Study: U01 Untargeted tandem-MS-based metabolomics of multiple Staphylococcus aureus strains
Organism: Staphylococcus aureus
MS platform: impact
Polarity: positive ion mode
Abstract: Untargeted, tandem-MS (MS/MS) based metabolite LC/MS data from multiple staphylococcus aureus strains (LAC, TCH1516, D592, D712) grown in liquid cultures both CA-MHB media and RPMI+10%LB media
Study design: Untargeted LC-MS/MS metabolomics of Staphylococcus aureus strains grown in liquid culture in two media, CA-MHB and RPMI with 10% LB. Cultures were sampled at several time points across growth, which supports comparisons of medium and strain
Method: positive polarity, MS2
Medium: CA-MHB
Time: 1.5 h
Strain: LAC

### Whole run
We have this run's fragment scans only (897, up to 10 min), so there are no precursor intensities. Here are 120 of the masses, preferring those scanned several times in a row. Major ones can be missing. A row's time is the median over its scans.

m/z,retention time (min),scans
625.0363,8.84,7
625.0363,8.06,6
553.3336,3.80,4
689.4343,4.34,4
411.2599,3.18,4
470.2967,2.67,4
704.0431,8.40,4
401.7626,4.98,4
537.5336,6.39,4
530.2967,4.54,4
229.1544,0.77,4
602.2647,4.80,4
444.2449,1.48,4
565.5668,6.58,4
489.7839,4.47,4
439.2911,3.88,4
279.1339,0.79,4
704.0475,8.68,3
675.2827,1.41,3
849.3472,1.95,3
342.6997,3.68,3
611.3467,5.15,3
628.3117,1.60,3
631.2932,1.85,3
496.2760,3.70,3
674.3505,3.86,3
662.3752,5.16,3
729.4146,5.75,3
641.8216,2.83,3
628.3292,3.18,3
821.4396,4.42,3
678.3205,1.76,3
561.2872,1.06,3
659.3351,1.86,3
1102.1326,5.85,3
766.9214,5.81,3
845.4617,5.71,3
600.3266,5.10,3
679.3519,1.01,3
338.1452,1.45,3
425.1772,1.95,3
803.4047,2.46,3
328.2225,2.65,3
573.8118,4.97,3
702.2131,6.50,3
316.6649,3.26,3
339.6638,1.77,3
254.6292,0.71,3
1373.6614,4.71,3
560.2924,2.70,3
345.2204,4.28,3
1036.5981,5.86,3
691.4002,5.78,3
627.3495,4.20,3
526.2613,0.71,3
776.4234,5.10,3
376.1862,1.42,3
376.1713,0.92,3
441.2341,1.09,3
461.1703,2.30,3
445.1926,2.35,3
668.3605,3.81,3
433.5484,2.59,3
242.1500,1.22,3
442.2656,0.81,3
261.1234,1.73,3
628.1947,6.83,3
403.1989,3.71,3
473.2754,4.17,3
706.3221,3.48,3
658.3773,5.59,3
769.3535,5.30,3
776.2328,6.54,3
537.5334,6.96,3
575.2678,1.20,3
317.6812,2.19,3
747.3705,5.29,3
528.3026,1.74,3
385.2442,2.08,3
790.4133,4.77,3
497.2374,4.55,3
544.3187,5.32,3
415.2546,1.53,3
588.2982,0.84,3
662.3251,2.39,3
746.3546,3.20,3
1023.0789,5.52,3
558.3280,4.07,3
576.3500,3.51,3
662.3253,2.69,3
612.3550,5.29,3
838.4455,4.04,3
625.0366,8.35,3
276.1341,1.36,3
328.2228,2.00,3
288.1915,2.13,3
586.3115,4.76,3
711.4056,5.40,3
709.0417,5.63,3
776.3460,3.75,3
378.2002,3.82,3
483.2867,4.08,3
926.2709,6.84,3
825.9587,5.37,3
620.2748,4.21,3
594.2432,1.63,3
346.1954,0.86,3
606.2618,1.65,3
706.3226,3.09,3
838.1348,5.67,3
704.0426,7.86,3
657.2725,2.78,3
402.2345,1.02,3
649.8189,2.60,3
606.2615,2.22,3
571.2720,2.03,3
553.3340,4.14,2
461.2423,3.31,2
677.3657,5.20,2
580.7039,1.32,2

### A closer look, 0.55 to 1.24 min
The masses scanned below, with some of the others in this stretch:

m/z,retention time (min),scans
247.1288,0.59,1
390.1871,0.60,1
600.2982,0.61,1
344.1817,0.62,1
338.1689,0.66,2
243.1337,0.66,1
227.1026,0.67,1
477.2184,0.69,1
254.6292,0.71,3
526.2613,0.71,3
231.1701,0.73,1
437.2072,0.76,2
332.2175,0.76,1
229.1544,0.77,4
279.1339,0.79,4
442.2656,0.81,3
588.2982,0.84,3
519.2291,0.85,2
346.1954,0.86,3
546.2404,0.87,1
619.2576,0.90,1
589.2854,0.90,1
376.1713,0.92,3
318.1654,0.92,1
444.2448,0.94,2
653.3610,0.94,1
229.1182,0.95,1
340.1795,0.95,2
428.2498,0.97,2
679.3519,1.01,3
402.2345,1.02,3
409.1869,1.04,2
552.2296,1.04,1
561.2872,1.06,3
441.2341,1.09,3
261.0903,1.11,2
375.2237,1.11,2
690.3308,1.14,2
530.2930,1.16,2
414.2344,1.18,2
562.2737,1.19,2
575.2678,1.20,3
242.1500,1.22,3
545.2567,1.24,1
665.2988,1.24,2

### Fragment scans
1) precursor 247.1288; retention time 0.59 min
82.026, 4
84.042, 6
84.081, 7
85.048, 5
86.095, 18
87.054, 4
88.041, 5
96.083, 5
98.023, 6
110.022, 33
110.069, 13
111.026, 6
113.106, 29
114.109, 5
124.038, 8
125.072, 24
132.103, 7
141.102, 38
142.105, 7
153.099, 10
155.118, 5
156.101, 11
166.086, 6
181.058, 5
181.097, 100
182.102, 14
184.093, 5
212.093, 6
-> Tentatively aspartylleucine, CC(C)CC(NC(=O)C(N)CC(=O)O)C(=O)O or a related isomer (C10H18N2O5, [M+H]+). Class: Carboxylic acids and derivatives.
Peaks:
84.081: C5H10N+
86.095: C5H12N+
87.054: C3H7N2O+
98.023: C4H4NO2+
110.022: C5H4NO2+
113.106: C6H13N2+
124.038: C6H6NO2+
141.102: C7H13N2O+
155.118: C8H15N2O+ loss of C2H4O4
156.101: C8H14NO2+ loss of C2H5NO3
166.086: C9H12NO2+
181.097: C9H13N2O2+

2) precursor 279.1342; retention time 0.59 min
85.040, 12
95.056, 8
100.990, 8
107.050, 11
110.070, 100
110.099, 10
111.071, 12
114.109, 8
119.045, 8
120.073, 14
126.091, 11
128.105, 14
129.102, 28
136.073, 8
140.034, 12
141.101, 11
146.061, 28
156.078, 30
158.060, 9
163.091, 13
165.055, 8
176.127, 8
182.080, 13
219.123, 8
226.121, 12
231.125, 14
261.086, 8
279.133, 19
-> Composition C14H19N2O4+; not identified further. This scan alone may not settle the call.

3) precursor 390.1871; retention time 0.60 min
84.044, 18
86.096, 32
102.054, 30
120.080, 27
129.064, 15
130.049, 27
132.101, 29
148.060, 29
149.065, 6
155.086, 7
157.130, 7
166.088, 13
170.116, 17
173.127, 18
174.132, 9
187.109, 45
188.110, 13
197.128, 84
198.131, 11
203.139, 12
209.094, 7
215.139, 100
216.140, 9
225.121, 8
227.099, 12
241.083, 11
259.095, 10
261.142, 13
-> Tentatively Glu-Leu-Glu, CC(C)CC(NC(=O)C(N)CCC(=O)O)C(=O)NC(CCC(=O)O)C(=O)O or a related isomer (C16H27N3O8, [M+H]+).
Peaks:
84.044: C4H6NO+
86.096: C5H12N+
102.054: C4H8NO2+
120.080: C8H10N+
129.064: C5H9N2O2+
130.049: C5H8NO3+
132.101: C6H14NO2+
148.060: C5H10NO4+
155.086: C12H11+
170.116: C9H16NO2+
173.127: C8H17N2O2+
197.128: C10H17N2O2+
203.139: C9H19N2O3+
209.094: C15H13O+
215.139: C10H19N2O3+
225.121: C11H17N2O3+
227.099: C10H15N2O4+
259.095: C15H15O4+
261.142: C11H21N2O5+
Chance of each structure for C16H27N3O8 [M+H]+:
Glu-Leu-Glu, CC(C)CC(NC(=O)C(N)CCC(=O)O)C(=O)NC(CCC(=O)O)C(=O)O (14%)
none of these (86%)

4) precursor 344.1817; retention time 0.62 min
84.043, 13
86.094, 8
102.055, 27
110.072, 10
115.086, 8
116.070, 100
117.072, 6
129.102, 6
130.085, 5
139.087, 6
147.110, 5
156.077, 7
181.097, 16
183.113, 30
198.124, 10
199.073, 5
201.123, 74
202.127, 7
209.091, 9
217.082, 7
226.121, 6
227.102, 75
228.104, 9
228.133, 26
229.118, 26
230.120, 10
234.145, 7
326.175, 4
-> C15H26N3O6+; most likely C15H25N3O6 as [M+H]+. No structure assigned.
Peaks:
84.043: C4H6NO+
102.055: C4H8NO2+
115.086: C5H11N2O+
116.070: C5H10NO2+
129.102: C6H13N2O+
130.085: C6H12NO2+
181.097: C9H13N2O2+
183.113: C9H15N2O2+
199.073: C13H11O2+
201.123: C9H17N2O3+
209.091: C10H13N2O3+
217.082: C8H13N2O5+
227.102: C10H15N2O4+
228.133: C10H18N3O3+
229.118: C10H17N2O4+
Chance of each structure for C15H25N3O6 [M+H]+:
Glu-Val-Pro, CC(C)C(NC(=O)C(N)CCC(=O)O)C(=O)N1CCCC1C(=O)O (47%)
Val-Glu-Pro, CC(C)C(N)C(=O)NC(CCC(=O)O)C(=O)N1CCCC1C(=O)O (3%)
none of these (50%)

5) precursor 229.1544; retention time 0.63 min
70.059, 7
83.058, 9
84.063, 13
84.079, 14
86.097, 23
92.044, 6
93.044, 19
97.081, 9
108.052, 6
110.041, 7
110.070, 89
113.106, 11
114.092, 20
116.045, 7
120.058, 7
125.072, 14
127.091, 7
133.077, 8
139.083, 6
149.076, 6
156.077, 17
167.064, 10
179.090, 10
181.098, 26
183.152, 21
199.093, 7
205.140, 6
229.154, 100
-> Composition C11H21N2O3+; not identified further. This scan alone may not settle the call.

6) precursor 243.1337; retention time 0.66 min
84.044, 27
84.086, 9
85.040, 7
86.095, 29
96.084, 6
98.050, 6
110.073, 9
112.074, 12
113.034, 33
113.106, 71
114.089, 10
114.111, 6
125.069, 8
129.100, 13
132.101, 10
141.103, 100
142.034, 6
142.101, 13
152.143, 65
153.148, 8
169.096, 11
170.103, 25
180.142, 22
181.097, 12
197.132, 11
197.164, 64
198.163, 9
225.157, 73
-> C11H19N2O4+; most likely C11H18N2O4 as [M+H]+. No structure assigned. This scan alone may not settle the call.
Peaks:
84.044: C4H6NO+
85.040: C3H5N2O+
86.095: C5H12N+
112.074: C6H10NO+
113.034: C4H5N2O2+
113.106: C6H13N2+
125.069: C6H9N2O+
129.100: C6H13N2O+
132.101: C6H14NO2+
141.103: C7H13N2O+
152.143: C10H18N+ loss of CHNO4
169.096: C8H13N2O2+ loss of C3H6O2
181.097: C9H13N2O2+ loss of C2H6O2

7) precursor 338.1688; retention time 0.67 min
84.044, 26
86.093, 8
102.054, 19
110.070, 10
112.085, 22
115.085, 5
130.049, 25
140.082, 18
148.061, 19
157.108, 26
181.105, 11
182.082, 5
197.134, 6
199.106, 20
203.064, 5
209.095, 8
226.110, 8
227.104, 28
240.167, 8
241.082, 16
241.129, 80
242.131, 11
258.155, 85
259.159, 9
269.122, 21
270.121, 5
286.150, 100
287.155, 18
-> Ion formula probably C16H24N3O5+. The call may need more than this one scan.
Peaks:
84.044: C4H6NO+
102.054: C4H8NO2+
110.070: C5H8N3+
112.085: C5H10N3+
115.085: C5H11N2O+
130.049: C5H8NO3+
140.082: C6H10N3O+
181.105: C7H17O5+
199.106: C9H15N2O3+
203.064: C7H11N2O5+
209.095: C15H13O+
240.167: C12H22N3O2+ loss of C4H2O3
270.121: C15H16N3O2+

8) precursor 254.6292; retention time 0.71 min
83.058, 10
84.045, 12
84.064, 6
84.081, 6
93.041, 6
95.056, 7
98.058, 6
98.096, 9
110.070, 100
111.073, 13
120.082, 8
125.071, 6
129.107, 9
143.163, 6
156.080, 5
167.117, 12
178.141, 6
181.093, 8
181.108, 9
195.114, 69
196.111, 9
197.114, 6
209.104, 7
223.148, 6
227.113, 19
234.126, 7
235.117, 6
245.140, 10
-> No formula scored well. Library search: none.

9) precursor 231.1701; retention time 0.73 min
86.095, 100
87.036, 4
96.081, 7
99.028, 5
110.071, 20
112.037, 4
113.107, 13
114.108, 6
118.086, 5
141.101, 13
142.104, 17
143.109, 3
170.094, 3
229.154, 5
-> C11H23N2O3+; most likely C11H22N2O3 as [M+H]+. No structure assigned.
Peaks:
86.095: C5H12N+
96.081: C6H10N+
113.107: C6H13N2+
118.086: C5H12NO2+
141.101: C7H13N2O+ loss of C4H10O2

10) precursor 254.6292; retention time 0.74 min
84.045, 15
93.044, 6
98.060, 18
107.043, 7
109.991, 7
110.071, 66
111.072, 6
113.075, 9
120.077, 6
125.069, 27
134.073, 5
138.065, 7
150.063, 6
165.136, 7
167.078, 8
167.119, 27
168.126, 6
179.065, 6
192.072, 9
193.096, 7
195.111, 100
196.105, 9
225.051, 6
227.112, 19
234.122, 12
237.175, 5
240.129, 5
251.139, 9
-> No formula scored well. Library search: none.

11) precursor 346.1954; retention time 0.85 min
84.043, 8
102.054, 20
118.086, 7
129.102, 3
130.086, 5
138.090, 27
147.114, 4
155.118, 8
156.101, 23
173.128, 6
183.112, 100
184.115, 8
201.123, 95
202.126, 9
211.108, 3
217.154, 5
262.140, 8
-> C15H28N3O6+; most likely C15H27N3O6 as [M+H]+. No structure assigned.
Peaks:
84.043: C4H6NO+
102.054: C4H8NO2+
118.086: C5H12NO2+
130.086: C6H12NO2+
138.090: C8H12NO+
156.101: C8H14NO2+
173.128: C8H17N2O2+
183.112: C9H15N2O2+
201.123: C9H17N2O3+
217.154: C10H21N2O3+
Chance of each structure for C15H27N3O6 [M+H]+:
Glu-Val-Val, CC(C)C(NC(=O)C(NC(=O)C(N)CCC(=O)O)C(C)C)C(=O)O (47%)
none of these (53%)

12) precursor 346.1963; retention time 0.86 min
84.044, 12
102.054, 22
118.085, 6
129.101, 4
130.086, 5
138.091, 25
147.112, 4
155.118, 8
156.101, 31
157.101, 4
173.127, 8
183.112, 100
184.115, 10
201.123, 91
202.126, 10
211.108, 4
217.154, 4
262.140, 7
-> C15H28N3O6+; most likely C15H27N3O6 as [M+H]+. No structure assigned.
Peaks:
84.044: C4H6NO+
102.054: C4H8NO2+
118.085: C5H12NO2+
129.101: C6H13N2O+
130.086: C6H12NO2+
138.091: C8H12NO+
156.101: C8H14NO2+
157.101: C12H13+
173.127: C8H17N2O2+
183.112: C9H15N2O2+
201.123: C9H17N2O3+
211.108: C10H15N2O3+
217.154: C10H21N2O3+
Chance of each structure for C15H27N3O6 [M+H]+:
Glu-Val-Val, CC(C)C(NC(=O)C(NC(=O)C(N)CCC(=O)O)C(C)C)C(=O)O (47%)
none of these (53%)

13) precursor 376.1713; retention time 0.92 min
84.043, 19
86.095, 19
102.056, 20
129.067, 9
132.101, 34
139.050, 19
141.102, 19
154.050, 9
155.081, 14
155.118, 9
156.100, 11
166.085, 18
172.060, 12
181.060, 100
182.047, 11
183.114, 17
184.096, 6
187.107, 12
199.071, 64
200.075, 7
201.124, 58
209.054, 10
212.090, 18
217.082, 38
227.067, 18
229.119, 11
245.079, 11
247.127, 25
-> Tentatively Glu-Asp-Leu, CC(C)CC(NC(=O)C(CC(=O)O)NC(=O)C(N)CCC(=O)O)C(=O)O or a related isomer (C15H25N3O8, [M+H]+).
Peaks:
84.043: C4H6NO+
86.095: C5H12N+
102.056: C4H8NO2+
132.101: C6H14NO2+
139.050: C6H7N2O2+
141.102: C7H13N2O+
154.050: C7H8NO3+
155.081: C7H11N2O2+
156.100: C8H14NO2+
166.085: C9H12NO2+
172.060: C7H10NO4+
181.060: C8H9N2O3+
184.096: C9H14NO3+
187.107: C8H15N2O3+
199.071: C8H11N2O4+
212.090: C10H14NO4+
217.082: C8H13N2O5+
245.079: C14H13O4+
247.127: C10H19N2O5+
Chance of each structure for C15H25N3O8 [M+H]+:
Glu-Asp-Leu, CC(C)CC(NC(=O)C(CC(=O)O)NC(=O)C(N)CCC(=O)O)C(=O)O (18%)
Glu-Asp-Ile, CCC(C)C(NC(=O)C(CC(=O)O)NC(=O)C(N)CCC(=O)O)C(=O)O (8%)
none of these (74%)

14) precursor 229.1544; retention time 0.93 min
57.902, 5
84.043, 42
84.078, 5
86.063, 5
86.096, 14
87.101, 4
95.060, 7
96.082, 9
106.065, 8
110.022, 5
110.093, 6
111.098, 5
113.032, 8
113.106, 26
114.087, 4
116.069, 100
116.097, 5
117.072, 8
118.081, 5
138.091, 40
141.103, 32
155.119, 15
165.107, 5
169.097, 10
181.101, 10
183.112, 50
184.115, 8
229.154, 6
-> Ion formula probably C11H21N2O3+.
Peaks:
84.043: C4H6NO+
86.096: C5H12N+
95.060: C5H7N2+
106.065: C7H8N+
110.022: C5H4NO2+
113.106: C6H13N2+
116.069: C5H10NO2+
138.091: C8H12NO+ loss of C3H9NO2
169.097: C8H13N2O2+ loss of C3H8O
183.112: C9H15N2O2+ loss of C2H6O
229.154: C11H21N2O3+ precursor

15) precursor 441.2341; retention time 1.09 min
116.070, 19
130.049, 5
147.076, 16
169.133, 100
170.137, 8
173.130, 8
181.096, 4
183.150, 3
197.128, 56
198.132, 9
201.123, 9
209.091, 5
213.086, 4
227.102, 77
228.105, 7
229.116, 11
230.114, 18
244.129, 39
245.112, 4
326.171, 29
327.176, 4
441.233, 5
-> C20H33N4O7+; most likely C20H32N4O7 as [M+H]+. No structure assigned. This scan alone may not settle the call.
Peaks:
116.070: C5H10NO2+
130.049: C5H8NO3+
147.076: C5H11N2O3+
169.133: C9H17N2O+
173.130: C13H17+
181.096: C9H13N2O2+
197.128: C10H17N2O2+
201.123: C9H17N2O3+
209.091: C10H13N2O3+
213.086: C9H13N2O4+
227.102: C10H15N2O4+
229.116: C10H17N2O4+
245.112: C10H17N2O5+
441.233: C20H33N4O7+ precursor

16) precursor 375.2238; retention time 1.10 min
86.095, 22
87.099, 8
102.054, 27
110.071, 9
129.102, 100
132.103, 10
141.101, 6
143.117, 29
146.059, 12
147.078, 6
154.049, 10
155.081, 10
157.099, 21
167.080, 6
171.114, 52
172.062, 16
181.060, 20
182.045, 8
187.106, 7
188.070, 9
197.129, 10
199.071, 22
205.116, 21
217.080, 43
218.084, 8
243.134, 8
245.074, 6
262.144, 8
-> C16H31N4O6+; most likely C16H30N4O6 as [M+H]+. No structure assigned.
Peaks:
86.095: C5H12N+
102.054: C4H8NO2+
110.071: C5H8N3+
129.102: C6H13N2O+
141.101: C7H13N2O+
143.117: C7H15N2O+
146.059: C9H8NO+
154.049: C7H8NO3+
155.081: C7H11N2O2+
157.099: C12H13+
167.080: C8H11N2O2+
181.060: C8H9N2O3+
182.045: C8H8NO4+
187.106: C8H15N2O3+
188.070: C11H10NO2+
197.129: C10H17N2O2+
199.071: C8H11N2O4+
205.116: C8H17N2O4+
217.080: C8H13N2O5+
245.074: C9H13N2O6+
262.144: C15H20NO3+

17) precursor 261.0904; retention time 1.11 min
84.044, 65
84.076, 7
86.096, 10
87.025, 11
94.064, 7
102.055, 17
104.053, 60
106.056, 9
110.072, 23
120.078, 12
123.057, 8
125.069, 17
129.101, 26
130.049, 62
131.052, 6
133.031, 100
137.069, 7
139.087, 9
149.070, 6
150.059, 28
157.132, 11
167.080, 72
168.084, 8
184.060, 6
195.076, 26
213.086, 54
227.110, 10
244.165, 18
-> C10H17N2O4S+; most likely C10H16N2O4S as [M+H]+. No structure assigned.
Peaks:
84.044: C4H6NO+
86.096: C5H12N+
87.025: C4H7S+
94.064: C6H8N+
102.055: C4H8NO2+
104.053: C4H10NS+
123.057: C3H11N2OS+
125.069: C6H9N2O+
129.101: C6H13N2O+
130.049: C5H8NO3+
133.031: C5H9O2S+
137.069: C7H9N2O+
139.087: C7H11N2O+
149.070: C8H9N2O+
157.132: C8H17N2O+
167.080: C8H11N2O2+ loss of C2H6O2S
184.060: C8H10NO4+ loss of C2H7NS
195.076: C9H11N2O3+
213.086: C9H13N2O4+ loss of CH4S
Chance of each structure for C10H16N2O4S [M+H]+:
PyroGlu-Met, CSCCC(NC(=O)C1CCC(=O)N1)C(=O)O (36%)
none of these (64%)

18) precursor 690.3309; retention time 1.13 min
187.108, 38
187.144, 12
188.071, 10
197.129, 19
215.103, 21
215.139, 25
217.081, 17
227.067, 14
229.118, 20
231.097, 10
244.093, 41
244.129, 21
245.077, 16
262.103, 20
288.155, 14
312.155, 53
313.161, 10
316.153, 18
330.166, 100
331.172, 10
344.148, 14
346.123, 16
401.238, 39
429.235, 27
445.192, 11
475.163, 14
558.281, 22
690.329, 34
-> C28H48N7O13+; most likely C28H47N7O13 as [M+H]+. No structure assigned.
Peaks:
187.108: C8H15N2O3+
187.144: C9H19N2O2+
215.139: C10H19N2O3+
690.329: C28H48N7O13+ precursor

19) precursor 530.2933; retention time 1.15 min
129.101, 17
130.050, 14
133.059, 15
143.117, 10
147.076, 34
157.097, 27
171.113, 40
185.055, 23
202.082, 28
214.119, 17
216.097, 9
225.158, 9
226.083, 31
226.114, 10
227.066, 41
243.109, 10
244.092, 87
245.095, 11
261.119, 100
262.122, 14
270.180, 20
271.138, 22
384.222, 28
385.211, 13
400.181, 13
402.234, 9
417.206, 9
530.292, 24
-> Tentatively CCC(C)C(N)C(=O)NCC(=O)NC(C(=O)NC(CC(N)=O)C(=O)NC(CCC(N)=O)C(=O)O)C(C)C or a related isomer (C22H39N7O8, [M+H]+).
Peaks:
129.101: C6H13N2O+
130.050: C5H8NO3+
133.059: C4H9N2O3+
143.117: C7H15N2O+
147.076: C5H11N2O3+
157.097: C7H13N2O2+
171.113: C8H15N2O2+
225.158: C12H21N2O2+
261.119: C9H17N4O5+
270.180: C13H24N3O3+
384.222: C17H30N5O5+
402.234: C17H32N5O6+
417.206: C16H29N6O7+
530.292: C22H40N7O8+ precursor
Chance of each structure for C22H39N7O8 [M+H]+:
CCC(C)C(N)C(=O)NCC(=O)NC(C(=O)NC(CC(N)=O)C(=O)NC(CCC(N)=O)C(=O)O)C(C)C (14%)
CC(C)CC(N)C(=O)NCC(=O)NC(C(=O)NC(CC(N)=O)C(=O)NC(CCC(N)=O)C(=O)O)C(C)C (in silico) (3%)
none of these (83%)

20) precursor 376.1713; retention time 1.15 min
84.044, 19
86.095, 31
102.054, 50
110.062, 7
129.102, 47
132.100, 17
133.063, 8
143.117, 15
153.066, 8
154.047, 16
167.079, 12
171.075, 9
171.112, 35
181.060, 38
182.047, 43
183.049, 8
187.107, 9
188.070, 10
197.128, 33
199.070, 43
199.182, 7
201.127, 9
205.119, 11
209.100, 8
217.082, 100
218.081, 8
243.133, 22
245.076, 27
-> Tentatively Asp-Ile-Glu, CCC(C)C(NC(=O)C(N)CC(=O)O)C(=O)NC(CCC(=O)O)C(=O)O or a related isomer (C15H25N3O8, [M+H]+).
Peaks:
84.044: C4H6NO+
86.095: C5H12N+
102.054: C4H8NO2+
129.102: C6H13N2O+
132.100: C6H14NO2+
133.063: C9H9O+
143.117: C7H15N2O+
153.066: C7H9N2O2+
167.079: C8H11N2O2+
171.075: C7H11N2O3+
171.112: C8H15N2O2+
181.060: C8H9N2O3+
187.107: C8H15N2O3+
188.070: C11H10NO2+
197.128: C10H17N2O2+
199.070: C8H11N2O4+
201.127: C14H17O+
209.100: C8H17O6+
217.082: C8H13N2O5+
218.081: C12H12NO3+
243.133: C11H19N2O4+
245.076: C9H13N2O6+

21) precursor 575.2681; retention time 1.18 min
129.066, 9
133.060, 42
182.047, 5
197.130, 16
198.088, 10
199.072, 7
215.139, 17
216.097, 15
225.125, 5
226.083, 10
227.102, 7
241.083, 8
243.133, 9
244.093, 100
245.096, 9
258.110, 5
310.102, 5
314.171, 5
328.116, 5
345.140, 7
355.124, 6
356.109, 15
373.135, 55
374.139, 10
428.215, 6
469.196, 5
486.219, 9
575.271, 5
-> Ion formula probably C23H39N6O11+.
Peaks:
129.066: C5H9N2O2+
133.060: C4H9N2O3+
197.130: C15H17+
199.072: C9H7N6+
215.139: C10H19N2O3+
216.097: C8H14N3O4+
225.125: C16H17O+
258.110: C15H16NO3+
310.102: C13H16N3O6+
356.109: C14H18N3O8+
373.135: C14H21N4O8+

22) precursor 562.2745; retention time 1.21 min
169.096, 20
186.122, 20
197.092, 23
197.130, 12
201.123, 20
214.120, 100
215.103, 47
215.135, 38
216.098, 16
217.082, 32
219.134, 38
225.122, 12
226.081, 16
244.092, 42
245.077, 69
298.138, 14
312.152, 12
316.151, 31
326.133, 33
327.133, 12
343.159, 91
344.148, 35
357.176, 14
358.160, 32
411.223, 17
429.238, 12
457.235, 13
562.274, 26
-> C23H40N5O11+; most likely C23H39N5O11 as [M+H]+. No structure assigned.
Peaks:
169.096: C8H13N2O2+
186.122: C8H16N3O2+
197.092: C9H13N2O3+
197.130: C15H17+
201.123: C9H17N2O3+
215.103: C9H15N2O4+
217.082: C8H13N2O5+
225.122: C11H17N2O3+
226.081: C9H12N3O4+
244.092: C9H14N3O5+
245.077: C9H13N2O6+
298.138: C13H20N3O5+
312.152: C14H22N3O5+
326.133: C14H20N3O6+
429.238: C17H37N2O10+
457.235: C18H37N2O11+
562.274: C23H40N5O11+ precursor

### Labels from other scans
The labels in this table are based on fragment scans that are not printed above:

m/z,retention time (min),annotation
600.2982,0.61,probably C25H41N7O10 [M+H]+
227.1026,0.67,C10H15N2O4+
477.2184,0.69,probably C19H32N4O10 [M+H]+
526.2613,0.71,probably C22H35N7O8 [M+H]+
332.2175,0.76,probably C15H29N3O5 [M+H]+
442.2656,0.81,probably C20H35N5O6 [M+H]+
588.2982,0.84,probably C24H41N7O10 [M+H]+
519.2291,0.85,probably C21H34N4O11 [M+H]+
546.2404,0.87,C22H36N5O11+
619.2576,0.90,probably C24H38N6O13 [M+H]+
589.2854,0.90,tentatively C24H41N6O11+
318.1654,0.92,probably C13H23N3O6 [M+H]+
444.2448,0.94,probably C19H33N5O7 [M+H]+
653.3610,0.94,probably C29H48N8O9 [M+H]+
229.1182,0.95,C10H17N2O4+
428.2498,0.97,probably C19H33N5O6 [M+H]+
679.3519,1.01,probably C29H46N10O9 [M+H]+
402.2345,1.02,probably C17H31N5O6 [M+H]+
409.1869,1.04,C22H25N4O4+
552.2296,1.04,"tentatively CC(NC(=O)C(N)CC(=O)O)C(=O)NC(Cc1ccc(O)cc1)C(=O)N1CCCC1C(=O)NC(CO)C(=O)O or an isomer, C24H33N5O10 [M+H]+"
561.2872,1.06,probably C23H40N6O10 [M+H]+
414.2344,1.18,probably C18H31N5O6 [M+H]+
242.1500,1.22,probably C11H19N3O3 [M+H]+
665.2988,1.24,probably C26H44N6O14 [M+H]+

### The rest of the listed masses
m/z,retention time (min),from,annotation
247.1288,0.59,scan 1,"tentatively aspartylleucine or an isomer, C10H18N2O5 [M+H]+"
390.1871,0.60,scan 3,"tentatively Glu-Leu-Glu or an isomer, C16H27N3O8 [M+H]+"
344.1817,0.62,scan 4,probably C15H25N3O6 [M+H]+
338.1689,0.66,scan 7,tentatively C16H24N3O5+
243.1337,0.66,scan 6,probably C11H18N2O4 [M+H]+
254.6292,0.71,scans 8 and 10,unlabelled
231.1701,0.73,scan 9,probably C11H22N2O3 [M+H]+
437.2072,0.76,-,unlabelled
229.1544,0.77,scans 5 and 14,probably C11H21N2O3+
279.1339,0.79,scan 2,probably C14H19N2O4+
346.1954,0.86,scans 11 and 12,probably C15H27N3O6 [M+H]+
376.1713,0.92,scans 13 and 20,"tentatively Glu-Asp-Leu or an isomer, C15H25N3O8 [M+H]+"
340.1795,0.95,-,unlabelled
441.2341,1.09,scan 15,probably C20H32N4O7 [M+H]+
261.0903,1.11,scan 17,probably C10H16N2O4S [M+H]+
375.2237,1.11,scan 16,probably C16H30N4O6 [M+H]+
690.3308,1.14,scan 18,probably C28H47N7O13 [M+H]+
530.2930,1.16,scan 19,"tentatively CCC(C)C(N)C(=O)NCC(=O)NC(C(=O)NC(CC(N)=O)C(=O)NC(CCC(N)=O)C(=O)O)C(C)C or an isomer, C22H39N7O8 [M+H]+"
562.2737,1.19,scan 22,probably C23H39N5O11 [M+H]+
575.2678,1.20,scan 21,tentatively C23H39N6O11+
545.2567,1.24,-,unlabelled